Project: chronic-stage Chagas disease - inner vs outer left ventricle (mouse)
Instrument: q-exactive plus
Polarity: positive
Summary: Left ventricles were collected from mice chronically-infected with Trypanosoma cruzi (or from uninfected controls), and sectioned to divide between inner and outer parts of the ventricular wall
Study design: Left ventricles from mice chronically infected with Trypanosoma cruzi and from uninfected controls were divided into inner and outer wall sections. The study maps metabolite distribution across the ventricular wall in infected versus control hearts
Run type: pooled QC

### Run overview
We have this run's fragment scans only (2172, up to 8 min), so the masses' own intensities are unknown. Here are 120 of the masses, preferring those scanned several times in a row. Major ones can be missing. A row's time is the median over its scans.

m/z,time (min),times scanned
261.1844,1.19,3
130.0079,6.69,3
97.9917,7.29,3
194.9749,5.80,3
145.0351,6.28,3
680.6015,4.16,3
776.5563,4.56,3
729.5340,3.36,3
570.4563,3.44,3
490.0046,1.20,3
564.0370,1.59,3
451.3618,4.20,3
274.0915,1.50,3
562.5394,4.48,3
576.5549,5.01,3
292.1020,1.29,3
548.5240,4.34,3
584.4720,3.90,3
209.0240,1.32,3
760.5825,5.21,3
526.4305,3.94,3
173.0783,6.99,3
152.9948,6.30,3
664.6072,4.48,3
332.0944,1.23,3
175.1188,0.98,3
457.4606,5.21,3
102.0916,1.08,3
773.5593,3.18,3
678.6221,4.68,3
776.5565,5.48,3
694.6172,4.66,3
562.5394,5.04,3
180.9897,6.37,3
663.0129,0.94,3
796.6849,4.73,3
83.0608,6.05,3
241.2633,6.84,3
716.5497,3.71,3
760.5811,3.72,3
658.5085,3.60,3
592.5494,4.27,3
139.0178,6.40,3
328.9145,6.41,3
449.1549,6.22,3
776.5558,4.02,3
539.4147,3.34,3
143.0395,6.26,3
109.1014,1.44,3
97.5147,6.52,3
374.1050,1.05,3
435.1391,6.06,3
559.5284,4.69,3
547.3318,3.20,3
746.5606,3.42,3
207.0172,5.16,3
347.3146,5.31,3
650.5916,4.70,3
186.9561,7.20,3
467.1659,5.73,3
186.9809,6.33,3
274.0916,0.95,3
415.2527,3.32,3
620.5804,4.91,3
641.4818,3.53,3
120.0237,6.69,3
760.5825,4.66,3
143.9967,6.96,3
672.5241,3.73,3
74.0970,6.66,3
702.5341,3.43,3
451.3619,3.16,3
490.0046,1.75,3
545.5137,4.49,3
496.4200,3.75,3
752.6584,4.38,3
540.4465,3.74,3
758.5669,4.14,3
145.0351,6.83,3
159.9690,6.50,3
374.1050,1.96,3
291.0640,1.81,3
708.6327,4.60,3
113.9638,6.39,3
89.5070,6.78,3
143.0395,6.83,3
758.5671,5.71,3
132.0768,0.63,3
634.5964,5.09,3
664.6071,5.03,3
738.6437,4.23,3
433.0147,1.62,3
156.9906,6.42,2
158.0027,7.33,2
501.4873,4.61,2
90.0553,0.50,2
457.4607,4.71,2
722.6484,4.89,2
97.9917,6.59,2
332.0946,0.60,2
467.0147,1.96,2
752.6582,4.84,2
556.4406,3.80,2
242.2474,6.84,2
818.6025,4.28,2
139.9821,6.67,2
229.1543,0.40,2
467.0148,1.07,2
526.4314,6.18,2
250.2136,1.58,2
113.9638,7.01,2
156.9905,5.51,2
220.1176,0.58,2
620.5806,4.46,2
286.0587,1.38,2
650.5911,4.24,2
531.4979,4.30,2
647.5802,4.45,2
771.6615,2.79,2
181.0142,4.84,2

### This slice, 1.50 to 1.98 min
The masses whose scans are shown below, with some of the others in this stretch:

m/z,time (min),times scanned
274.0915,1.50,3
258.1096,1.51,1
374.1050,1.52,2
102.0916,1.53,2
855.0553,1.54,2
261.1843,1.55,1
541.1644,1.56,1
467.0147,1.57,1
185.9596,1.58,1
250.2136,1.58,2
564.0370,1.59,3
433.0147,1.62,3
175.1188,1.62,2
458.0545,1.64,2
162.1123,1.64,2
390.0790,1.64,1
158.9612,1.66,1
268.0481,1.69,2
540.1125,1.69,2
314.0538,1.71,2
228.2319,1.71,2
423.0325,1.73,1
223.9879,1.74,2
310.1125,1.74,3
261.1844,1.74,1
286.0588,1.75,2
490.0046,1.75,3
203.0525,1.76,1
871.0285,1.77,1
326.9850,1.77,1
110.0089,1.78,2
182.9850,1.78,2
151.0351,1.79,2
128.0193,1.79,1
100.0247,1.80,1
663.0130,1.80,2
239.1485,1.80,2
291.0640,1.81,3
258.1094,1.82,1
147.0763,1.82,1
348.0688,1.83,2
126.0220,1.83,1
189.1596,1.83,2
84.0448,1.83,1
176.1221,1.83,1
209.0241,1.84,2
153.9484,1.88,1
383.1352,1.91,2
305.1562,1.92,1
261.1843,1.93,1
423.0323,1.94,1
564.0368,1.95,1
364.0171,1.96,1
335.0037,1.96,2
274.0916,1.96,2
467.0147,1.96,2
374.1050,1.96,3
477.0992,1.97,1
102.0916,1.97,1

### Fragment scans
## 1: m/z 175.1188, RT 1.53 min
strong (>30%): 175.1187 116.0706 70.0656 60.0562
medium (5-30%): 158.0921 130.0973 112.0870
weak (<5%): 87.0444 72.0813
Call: C6H14N4O2, seen as [M+H]+. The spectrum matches Arginine, N=C(N)NCCCC(N)C(=O)O (MSI level 2). Compound class: Carboxylic acids and derivatives.
Peak assignments: 70.0656 C4H8N+ | 72.0813 C4H10N+ | 112.0870 C5H10N3+ (CH5NO2 lost) | 116.0706 C5H10NO2+ (piece *CCCC(N)C(=O)O) | 130.0973 C5H12N3O+ (CH3NO lost) | 158.0921 C6H12N3O2+ (NH3 lost) | 175.1187 precursor

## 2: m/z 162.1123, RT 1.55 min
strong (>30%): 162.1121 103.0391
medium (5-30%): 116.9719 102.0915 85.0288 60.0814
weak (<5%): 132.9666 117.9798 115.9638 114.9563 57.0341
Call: Composition C7H16NO3+; not identified further. Likely class: Organonitrogen compounds.
Peak assignments: 57.0341 C3H5O+ | 60.0814 C3H10N+ | 85.0288 C4H5O2+ | 102.0915 C5H12NO+ (C2H4O2 lost) | 103.0391 C4H7O3+ (C3H9N lost) | 162.1121 precursor

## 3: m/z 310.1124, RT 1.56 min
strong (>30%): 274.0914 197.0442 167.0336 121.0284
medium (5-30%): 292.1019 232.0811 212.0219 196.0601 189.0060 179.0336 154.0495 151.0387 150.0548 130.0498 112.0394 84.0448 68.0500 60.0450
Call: Level 2: N-acetylneuraminate | C11H19NO9 | [M+H]+ | CC(O)=NC1C(O)CC(O)(C(=O)O)OC1C(O)C(O)CO Ambiguous: Aceneuramic acid (CC(=O)NC(C(O)CC(=O)C(=O)O)C(O)C(O)C(O)CO) fits too. Class: Organooxygen compounds.
Peak assignments: 60.0450 C2H6NO+ | 68.0500 C4H6N+ | 84.0448 C4H6NO+ | 112.0394 C5H6NO2+ | 121.0284 C7H5O2+ | 130.0498 C5H8NO3+ | 150.0548 C8H8NO2+ | 151.0387 C8H7O3+ | 154.0495 C7H8NO3+ | 167.0336 C8H7O4+ | 179.0336 C9H7O4+ | 196.0601 C9H10NO4+ | 197.0442 C9H9O5+ | 232.0811 C9H14NO6+ (C2H6O3 lost) | 274.0914 C11H16NO7+ (2 H2O lost) | 292.1019 C11H18NO8+ (H2O lost)

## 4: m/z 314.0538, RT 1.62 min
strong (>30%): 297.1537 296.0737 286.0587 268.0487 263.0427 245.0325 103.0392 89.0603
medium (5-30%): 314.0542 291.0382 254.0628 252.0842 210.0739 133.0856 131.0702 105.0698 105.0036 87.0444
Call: Mass differences fit CH2O2 to 268.0487. Low-mass fragments fit 105.0698 C8H9+, 103.0392 C4H7O3+, 89.0603 C4H9O2+, 87.0444 C4H7O2+. No formula scored well. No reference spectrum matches.

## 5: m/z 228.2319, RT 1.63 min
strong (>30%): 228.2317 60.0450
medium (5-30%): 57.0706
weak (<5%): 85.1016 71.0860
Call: Likely formula C14H29NO ([M+H]+, ion C14H30NO+).
Peak assignments: 57.0706 C4H9+ | 60.0450 C2H6NO+ | 71.0860 C5H11+ | 85.1016 C6H13+ | 228.2317 precursor
Candidates for C14H29NO [M+H]+, with the chance of each: 0.32 N-dodecylacetamide, CCCCCCCCCCCCNC(C)=O | 0.68 not listed

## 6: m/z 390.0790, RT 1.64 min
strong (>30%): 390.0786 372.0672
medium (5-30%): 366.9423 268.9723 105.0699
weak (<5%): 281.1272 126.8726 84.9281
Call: Composition C13H21KNO10+; not identified further. Another ion of the same compound would help confirm this.

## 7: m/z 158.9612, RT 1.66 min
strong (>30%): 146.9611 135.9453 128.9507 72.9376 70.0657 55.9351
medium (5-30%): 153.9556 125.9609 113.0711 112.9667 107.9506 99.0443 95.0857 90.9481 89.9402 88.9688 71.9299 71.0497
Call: Reads as inorganic or metal-containing ion.

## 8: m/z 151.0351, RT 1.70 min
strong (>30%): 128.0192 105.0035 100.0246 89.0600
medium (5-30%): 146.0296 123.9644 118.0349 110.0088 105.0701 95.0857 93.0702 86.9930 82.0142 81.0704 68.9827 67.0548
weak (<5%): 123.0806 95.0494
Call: Probably not a sample metabolite as such: magnesium adduct ion, MgC5H7N2O2+.

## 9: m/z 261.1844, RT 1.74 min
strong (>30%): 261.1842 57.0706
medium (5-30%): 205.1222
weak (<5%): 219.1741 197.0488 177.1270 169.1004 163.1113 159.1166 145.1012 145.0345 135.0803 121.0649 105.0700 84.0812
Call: Likely formula C17H24O2 ([M+H]+, ion C17H25O2+).
Peak assignments: 57.0706 C4H9+ | 105.0700 C8H9+ | 121.0649 C8H9O+ | 135.0803 C9H11O+ | 145.1012 C11H13+ | 159.1166 C12H15+ | 163.1113 C11H15O+ (C6H10O lost) | 177.1270 C12H17O+ (C5H8O lost) | 205.1222 C13H17O2+ (C4H8 lost) | 219.1741 C15H23O+ (C2H2O lost) | 261.1842 precursor

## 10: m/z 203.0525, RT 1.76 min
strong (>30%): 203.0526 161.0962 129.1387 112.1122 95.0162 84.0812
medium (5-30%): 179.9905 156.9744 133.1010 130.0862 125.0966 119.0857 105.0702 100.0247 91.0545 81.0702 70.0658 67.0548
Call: Low-mass fragments fit 105.0702 C8H9+, 91.0545 C7H7+. No formula scored well. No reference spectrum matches.

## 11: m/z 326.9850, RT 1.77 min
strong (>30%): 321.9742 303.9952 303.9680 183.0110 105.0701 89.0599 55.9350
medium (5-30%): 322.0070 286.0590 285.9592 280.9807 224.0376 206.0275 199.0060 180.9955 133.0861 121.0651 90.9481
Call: Probably not a sample metabolite as such: iron adduct ion, FeC11H13NO5S+.

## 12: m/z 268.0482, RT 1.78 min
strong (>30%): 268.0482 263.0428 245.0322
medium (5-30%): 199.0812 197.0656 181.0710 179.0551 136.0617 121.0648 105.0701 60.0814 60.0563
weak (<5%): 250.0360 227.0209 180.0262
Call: Low-mass fragments fit 121.0648 C8H9O+, 105.0701 C8H9+, 60.0814 C3H10N+. No formula scored well. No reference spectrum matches.

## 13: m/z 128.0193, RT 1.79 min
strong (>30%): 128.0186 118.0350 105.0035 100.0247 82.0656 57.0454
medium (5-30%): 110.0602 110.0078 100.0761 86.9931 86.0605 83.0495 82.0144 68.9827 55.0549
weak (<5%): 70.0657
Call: Probably not a sample metabolite as such: magnesium adduct ion, MgC3H6NO3+.

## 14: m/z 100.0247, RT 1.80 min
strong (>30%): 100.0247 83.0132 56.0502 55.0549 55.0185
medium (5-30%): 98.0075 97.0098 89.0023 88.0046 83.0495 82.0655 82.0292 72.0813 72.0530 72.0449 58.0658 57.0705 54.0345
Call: No formula scored well. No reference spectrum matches.

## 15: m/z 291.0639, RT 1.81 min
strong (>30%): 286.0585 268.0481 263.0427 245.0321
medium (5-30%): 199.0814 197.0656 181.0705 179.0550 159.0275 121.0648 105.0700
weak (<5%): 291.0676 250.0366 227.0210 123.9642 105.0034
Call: Low-mass fragments fit 121.0648 C8H9O+, 105.0700 C8H9+. No formula scored well. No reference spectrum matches.

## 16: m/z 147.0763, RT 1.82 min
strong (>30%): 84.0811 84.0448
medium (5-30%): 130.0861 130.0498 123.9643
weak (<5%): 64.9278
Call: Composition C5H11N2O3+; not identified further.

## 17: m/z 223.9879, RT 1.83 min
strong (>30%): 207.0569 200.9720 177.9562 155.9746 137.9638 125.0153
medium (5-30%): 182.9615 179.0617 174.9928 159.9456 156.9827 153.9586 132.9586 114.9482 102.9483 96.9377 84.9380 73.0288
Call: Reads as inorganic or metal-containing ion.

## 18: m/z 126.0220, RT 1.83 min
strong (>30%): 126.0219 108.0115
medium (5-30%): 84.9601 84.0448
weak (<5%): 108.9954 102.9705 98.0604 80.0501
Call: Best structure, with high confidence: Taurine, NCCS(=O)(=O)O (C2H7NO3S, [M+H]+). Likely class: Organic sulfonic acids and derivatives.
Peak assignments: 108.0115 C2H6NO2S+ (H2O lost) | 108.9954 C2H5O3S+ (NH3 lost) | 126.0219 precursor
Candidates for C2H7NO3S [M+H]+, with the chance of each: 0.97 Taurine, NCCS(=O)(=O)O | 0.03 not listed

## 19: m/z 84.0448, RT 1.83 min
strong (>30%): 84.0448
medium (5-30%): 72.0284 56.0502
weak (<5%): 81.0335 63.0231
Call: Likely formula C4H5NO ([M+H]+, ion C4H6NO+).
Peak assignments: 56.0502 C3H6N+ (CO lost) | 84.0448 precursor

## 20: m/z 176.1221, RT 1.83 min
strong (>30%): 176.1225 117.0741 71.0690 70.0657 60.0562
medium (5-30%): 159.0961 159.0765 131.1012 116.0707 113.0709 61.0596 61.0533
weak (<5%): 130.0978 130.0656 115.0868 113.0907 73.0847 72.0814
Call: Tentatively Arginine, NC(N)=NCCCC(N)C(=O)O (C6H14N4O2, [M+H]+). Likely class: Carboxylic acids and derivatives. What was isolated is the M+1 isotope of that ion.

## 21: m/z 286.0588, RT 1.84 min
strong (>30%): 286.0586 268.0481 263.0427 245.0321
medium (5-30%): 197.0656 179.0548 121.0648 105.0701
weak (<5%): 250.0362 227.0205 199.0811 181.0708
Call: Mass differences fit H2O to 268.0481. Low-mass fragments fit 121.0648 C8H9O+, 105.0701 C8H9+. No formula scored well. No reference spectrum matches.

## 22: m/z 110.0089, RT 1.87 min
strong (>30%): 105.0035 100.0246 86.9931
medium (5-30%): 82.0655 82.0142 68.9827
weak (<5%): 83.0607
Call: Probably not a sample metabolite as such: magnesium adduct ion, MgC3H4NO2+.

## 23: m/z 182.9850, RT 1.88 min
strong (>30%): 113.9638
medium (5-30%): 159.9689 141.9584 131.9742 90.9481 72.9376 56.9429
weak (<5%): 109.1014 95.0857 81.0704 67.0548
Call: Reads as inorganic or metal-containing ion.

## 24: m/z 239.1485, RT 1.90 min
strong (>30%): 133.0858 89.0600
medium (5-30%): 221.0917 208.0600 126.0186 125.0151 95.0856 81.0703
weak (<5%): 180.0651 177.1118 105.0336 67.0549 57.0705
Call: [M+H]+ of C10H22O6; probably pentaethylene glycol, OCCOCCOCCOCCOCCO or a near isomer. Likely class: Organooxygen compounds.
Peak assignments: 57.0705 C4H9+ | 67.0549 C5H7+ | 81.0703 C6H9+ | 89.0600 C4H9O2+ | 95.0856 C7H11+ | 105.0336 C7H5O+ | 177.1118 C8H17O4+ (C2H6O2 lost)
Candidates for C10H22O6 [M+H]+, with the chance of each: 0.43 pentaethylene glycol, OCCOCCOCCOCCOCCO | 0.57 not listed

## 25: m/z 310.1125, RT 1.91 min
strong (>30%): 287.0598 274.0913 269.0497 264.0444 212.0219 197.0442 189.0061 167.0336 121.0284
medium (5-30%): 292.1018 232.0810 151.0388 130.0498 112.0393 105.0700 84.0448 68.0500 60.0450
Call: [M+H]+ of C11H19NO9; probably N-acetylneuraminate, CC(=O)NC1C(O)CC(O)(C(=O)O)OC1C(O)C(O)CO or a near isomer. Likely class: Organooxygen compounds.
Peak assignments: 60.0450 C2H6NO+ | 68.0500 C4H6N+ | 84.0448 C4H6NO+ | 105.0700 C8H9+ | 112.0393 C5H6NO2+ | 121.0284 C7H5O2+ | 130.0498 C5H8NO3+ | 151.0388 C8H7O3+ | 167.0336 C8H7O4+ | 197.0442 C9H9O5+ | 232.0810 C9H14NO6+ (C2H6O3 lost) | 274.0913 C11H16NO7+ (2 H2O lost) | 292.1018 C11H18NO8+ (H2O lost)
Candidates for C11H19NO9 [M+H]+, with the chance of each: 0.28 N-acetylneuraminate, CC(=O)NC1C(O)CC(O)(C(=O)O)OC1C(O)C(O)CO | 0.14 Aceneuramic acid, CC(=O)NC(C(O)CC(=O)C(=O)O)C(O)C(O)C(O)CO | 0.08 CC(=O)NC(C(O)C(O)CO)C1OC(O)(C(=O)O)CC1O | 0.07 CC(=O)NC1C(O)CC2(OC1C(O)C(O)CO)OC2(O)O | 0.06 CC(=O)NC1C(O)CC(O)(C(=O)O)OC(C(O)CO)C1O | 0.37 not listed

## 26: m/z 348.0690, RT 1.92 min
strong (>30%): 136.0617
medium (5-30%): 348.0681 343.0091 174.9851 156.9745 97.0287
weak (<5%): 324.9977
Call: Best ion formula, uncertain: C11H19KNO9+. Another ion of the same compound would help confirm this.

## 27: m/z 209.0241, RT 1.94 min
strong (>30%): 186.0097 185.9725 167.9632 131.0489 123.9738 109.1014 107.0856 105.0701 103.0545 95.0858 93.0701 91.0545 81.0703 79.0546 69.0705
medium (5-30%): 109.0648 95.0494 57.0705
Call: Low-mass fragments fit 57.0705 C4H9+. No formula scored well. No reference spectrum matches.

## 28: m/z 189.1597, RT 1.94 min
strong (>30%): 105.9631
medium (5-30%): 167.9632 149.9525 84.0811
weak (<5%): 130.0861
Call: Best ion formula, uncertain: C9H21N2O2+. A better scan would help confirm this. Some main peaks are unassigned, so the spectrum may be mixed.

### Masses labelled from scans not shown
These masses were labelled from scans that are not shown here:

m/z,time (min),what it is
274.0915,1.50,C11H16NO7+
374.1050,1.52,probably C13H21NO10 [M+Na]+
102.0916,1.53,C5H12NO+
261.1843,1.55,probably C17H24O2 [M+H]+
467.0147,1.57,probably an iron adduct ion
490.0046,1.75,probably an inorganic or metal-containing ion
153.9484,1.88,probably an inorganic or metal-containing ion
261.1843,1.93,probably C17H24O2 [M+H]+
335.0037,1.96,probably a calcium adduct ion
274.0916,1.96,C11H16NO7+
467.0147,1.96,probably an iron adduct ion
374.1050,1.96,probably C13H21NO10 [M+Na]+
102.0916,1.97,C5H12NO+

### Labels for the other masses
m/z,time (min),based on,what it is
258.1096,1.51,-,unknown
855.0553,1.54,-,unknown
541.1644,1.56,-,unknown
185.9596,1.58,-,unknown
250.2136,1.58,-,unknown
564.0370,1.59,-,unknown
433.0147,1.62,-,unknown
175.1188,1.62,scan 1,"putatively Arginine, C6H14N4O2 [M+H]+"
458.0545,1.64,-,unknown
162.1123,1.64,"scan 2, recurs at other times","C7H16NO3+ (perhaps background, or a peak's tail)"
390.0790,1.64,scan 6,probably C13H21KNO10+
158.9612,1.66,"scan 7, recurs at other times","probably an inorganic or metal-containing ion (perhaps background, or a peak's tail)"
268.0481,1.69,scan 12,unknown
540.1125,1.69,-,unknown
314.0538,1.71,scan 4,unknown
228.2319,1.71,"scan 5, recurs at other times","probably C14H29NO [M+H]+ (perhaps background, or a peak's tail)"
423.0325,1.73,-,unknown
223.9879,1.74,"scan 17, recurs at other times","probably an inorganic or metal-containing ion (perhaps background, or a peak's tail)"
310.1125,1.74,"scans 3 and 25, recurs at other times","putatively N-acetylneuraminate or an isomer, C11H19NO9 [M+H]+ (perhaps background, or a peak's tail)"
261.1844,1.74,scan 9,probably C17H24O2 [M+H]+
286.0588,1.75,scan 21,unknown
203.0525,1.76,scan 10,unknown
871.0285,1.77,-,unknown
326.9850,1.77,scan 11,probably an iron adduct ion
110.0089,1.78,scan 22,probably a magnesium adduct ion
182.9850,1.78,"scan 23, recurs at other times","probably an inorganic or metal-containing ion (perhaps background, or a peak's tail)"
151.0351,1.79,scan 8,probably a magnesium adduct ion
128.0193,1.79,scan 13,probably a magnesium adduct ion
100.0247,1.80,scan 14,unknown
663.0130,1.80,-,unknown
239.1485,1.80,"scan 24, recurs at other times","likely pentaethylene glycol or an isomer, C10H22O6 [M+H]+, usually a lab contaminant (perhaps background, or a peak's tail)"
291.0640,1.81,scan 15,unknown
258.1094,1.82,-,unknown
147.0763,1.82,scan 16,probably C5H11N2O3+
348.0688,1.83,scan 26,tentatively C11H19KNO9+
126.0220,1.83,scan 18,"Taurine, C2H7NO3S [M+H]+"
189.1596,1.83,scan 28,tentatively C9H21N2O2+ (the spectrum may be mixed)
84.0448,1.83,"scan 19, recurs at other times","probably C4H5NO [M+H]+ (perhaps background, or a peak's tail)"
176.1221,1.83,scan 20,perhaps an isotope peak of C6H15N4O2+
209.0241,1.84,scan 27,unknown
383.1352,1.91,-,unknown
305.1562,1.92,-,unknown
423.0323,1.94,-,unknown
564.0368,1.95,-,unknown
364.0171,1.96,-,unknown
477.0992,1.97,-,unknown